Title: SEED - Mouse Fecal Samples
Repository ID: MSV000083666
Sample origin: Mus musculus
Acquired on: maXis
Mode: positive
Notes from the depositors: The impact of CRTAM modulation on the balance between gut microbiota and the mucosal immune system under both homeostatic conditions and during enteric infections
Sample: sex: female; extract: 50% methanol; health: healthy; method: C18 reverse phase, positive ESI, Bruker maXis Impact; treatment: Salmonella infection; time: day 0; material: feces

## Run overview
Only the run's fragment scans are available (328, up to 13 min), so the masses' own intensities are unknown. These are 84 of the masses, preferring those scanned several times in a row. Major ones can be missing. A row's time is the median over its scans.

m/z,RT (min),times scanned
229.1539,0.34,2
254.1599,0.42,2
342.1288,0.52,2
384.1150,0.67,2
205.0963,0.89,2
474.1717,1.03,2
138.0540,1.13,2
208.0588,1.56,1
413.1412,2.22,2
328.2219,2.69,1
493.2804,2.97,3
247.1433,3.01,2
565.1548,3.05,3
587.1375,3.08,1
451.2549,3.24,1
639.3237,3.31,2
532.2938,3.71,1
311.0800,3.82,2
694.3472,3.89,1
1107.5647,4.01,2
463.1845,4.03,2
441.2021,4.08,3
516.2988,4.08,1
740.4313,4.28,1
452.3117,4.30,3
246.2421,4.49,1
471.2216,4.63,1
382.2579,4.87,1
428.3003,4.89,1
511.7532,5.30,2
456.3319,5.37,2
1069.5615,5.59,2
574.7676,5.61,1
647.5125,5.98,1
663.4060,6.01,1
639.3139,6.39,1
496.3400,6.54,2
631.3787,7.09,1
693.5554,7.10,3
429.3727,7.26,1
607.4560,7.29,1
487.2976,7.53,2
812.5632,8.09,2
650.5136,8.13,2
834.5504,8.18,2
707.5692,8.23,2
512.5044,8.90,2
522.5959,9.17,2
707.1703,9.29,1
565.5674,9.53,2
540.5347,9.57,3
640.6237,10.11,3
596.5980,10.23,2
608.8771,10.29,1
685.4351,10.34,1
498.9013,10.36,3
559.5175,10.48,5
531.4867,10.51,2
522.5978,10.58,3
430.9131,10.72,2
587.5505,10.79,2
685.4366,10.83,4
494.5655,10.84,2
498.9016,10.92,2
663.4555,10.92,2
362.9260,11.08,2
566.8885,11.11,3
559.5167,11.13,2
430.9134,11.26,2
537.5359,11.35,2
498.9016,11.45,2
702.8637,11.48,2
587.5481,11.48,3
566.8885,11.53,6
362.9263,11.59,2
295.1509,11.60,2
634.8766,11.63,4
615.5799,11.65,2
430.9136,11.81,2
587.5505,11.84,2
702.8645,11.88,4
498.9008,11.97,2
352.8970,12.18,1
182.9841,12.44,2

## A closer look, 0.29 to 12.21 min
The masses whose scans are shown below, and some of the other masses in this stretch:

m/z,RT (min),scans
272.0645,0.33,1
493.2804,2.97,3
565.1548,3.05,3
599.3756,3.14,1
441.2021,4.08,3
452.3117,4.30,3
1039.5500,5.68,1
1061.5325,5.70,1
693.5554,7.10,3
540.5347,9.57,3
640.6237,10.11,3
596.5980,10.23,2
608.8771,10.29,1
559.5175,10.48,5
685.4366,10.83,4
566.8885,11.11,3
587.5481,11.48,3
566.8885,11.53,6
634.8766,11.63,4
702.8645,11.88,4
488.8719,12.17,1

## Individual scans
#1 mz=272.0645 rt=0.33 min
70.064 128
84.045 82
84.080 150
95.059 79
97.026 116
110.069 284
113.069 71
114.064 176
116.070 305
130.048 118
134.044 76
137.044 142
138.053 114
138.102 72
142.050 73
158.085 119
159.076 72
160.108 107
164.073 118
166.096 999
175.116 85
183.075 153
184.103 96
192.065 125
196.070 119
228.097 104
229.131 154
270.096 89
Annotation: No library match. Formula: undetermined. Low-mass fragments fit 116.070 C5H10NO2+, 84.080 C5H10N+, 84.045 C4H6NO+, 70.064 C4H8N+.

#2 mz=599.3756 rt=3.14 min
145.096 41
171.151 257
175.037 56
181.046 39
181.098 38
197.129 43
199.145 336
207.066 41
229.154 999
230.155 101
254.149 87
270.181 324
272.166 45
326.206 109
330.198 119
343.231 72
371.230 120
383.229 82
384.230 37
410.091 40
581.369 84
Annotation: Ion C28H51N6O8+, likely [M+H]+ of C28H50N6O8; structure open. (p = 0.90).
Peaks: m/z 145.096 C6H13N2O2+; m/z 175.037 C10H7O3+; m/z 197.129 C10H17N2O2+; m/z 199.145 C10H19N2O2+; m/z 207.066 C12H7N4+; m/z 229.154 C11H21N2O3+; m/z 254.149 C12H20N3O3+; m/z 326.206 C16H28N3O4+; m/z 371.230 C17H31N4O5+; m/z 383.229 C18H31N4O5+

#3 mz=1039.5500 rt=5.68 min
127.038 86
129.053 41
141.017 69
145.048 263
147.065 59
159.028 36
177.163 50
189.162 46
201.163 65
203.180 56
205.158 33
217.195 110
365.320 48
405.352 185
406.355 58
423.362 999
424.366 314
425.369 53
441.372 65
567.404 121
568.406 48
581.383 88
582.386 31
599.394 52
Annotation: [M+H]+ of C53H82O20; probably 3-Rha(1-2)Ara(1-2)GluA-22-DDMP Soyasaponenol B (NMR), CC1=C(O)C(=O)CC(OC2CC(C)(C)CC3C4=CCC5C6(C)CCC(OC7OC(C(=O)O)C(O)C(O)C7OC7OCC(O)C(O)C7OC7OC(C)C(O)C(O)C7O)C(C)(CO)C6CCC5(C)C4(C)CCC23C)O1 or a near isomer. (p = 0.80).
Peaks: m/z 127.038 C6H7O3+; m/z 129.053 C6H9O3+; m/z 141.017 C6H5O4+; m/z 145.048 C6H9O4+; m/z 147.065 C6H11O4+; m/z 177.163 C13H21+; m/z 189.162 C14H21+; m/z 201.163 C15H21+; m/z 203.180 C15H23+; m/z 217.195 C16H25+; m/z 365.320 C27H41+; m/z 423.362 C30H47O+; m/z 441.372 C30H49O2+

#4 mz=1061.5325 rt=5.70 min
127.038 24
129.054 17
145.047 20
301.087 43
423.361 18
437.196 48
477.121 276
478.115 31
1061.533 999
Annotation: Elutes with scan 3, and the two masses fit one molecule, C53H82O20, as [M+H]+ there and [M+Na]+ here. Tentatively 3-Rha(1-2)Ara(1-2)GluA-22-DDMP Soyasaponenol B (NMR), CC1=C(O)C(=O)CC(OC2CC(C)(C)CC3C4=CCC5C6(C)CCC(OC7OC(C(=O)O)C(O)C(O)C7OC7OCC(O)C(O)C7OC7OC(C)C(O)C(O)C7O)C(C)(CO)C6CCC5(C)C4(C)CCC23C)O1 or a related isomer (C53H82O20, [M+Na]+). (p = 0.58). Class: Organooxygen compounds.
Ranked candidates for C53H82O20 [M+Na]+: 0.42 3-Rha(1-2)Ara(1-2)GluA-22-DDMP Soyasaponenol B (NMR), CC1=C(O)C(=O)CC(OC2CC(C)(C)CC3C4=CCC5C6(C)CCC(OC7OC(C(=O)O)C(O)C(O)C7OC7OCC(O)C(O)C7OC7OC(C)C(O)C(O)C7O)C(C)(CO)C6CCC5(C)C4(C)CCC23C)O1; 0.58 none of these
Peaks: m/z 127.038 C6H7O3+; m/z 129.054 C6H9O3+; m/z 1061.533 precursor

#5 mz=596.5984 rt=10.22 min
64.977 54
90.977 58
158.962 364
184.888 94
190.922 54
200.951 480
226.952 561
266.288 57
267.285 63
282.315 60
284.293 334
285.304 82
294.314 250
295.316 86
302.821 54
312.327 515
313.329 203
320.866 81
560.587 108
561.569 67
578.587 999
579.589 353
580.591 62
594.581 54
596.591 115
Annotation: Likely the lipid Cer 38:0;O2 (C38H77NO3, [M+H]+). (p = 0.73).
Peaks: m/z 282.315 C19H40N+; m/z 284.293 C18H38NO+; m/z 294.314 C20H40N+; m/z 312.327 C20H42NO+; m/z 578.587 C38H76NO2+; m/z 596.591 precursor

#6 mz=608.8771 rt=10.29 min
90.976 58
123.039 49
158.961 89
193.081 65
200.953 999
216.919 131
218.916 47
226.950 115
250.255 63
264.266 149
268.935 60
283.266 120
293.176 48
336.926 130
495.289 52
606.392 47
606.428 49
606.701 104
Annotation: Likely inorganic or metal-containing ion. (p = 0.80)

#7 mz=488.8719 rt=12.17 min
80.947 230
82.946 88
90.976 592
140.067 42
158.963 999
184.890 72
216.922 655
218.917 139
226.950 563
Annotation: Likely inorganic or metal-containing ion. (p = 0.80)

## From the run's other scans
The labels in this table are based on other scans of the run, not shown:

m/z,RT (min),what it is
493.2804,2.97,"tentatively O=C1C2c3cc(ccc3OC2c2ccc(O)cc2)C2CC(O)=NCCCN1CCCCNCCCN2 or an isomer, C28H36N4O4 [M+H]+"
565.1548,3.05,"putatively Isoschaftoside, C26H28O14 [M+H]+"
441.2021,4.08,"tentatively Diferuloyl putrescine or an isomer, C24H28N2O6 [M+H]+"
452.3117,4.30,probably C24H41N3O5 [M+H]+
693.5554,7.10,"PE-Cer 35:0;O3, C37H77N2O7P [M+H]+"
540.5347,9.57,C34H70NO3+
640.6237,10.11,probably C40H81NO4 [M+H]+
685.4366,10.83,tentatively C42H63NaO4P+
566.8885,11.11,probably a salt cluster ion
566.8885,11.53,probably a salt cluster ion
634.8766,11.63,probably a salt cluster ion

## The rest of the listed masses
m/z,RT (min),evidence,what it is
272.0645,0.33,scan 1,not assigned
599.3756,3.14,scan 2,probably C28H50N6O8 [M+H]+
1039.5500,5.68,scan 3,"likely 3-Rha(1-2)Ara(1-2)GluA-22-DDMP Soyasaponenol B (NMR) or an isomer, C53H82O20 [M+H]+"
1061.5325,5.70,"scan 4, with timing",probably [M+Na]+ of the molecule that gives 1039.5500 (C53H82O20)
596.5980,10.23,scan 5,"likely Cer 38:0;O2, C38H77NO3 [M+H]+"
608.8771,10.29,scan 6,probably an inorganic or metal-containing ion
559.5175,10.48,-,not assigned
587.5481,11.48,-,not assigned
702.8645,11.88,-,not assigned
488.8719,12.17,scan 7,probably an inorganic or metal-containing ion

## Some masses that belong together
- At 5.68 min, 2 masses probably come from one molecule, likely 3-Rha(1-2)Ara(1-2)GluA-22-DDMP Soyasaponenol B (NMR) or an isomer (C53H82O20): 1039.5500 [M+H]+ and 1061.5325 [M+Na]+.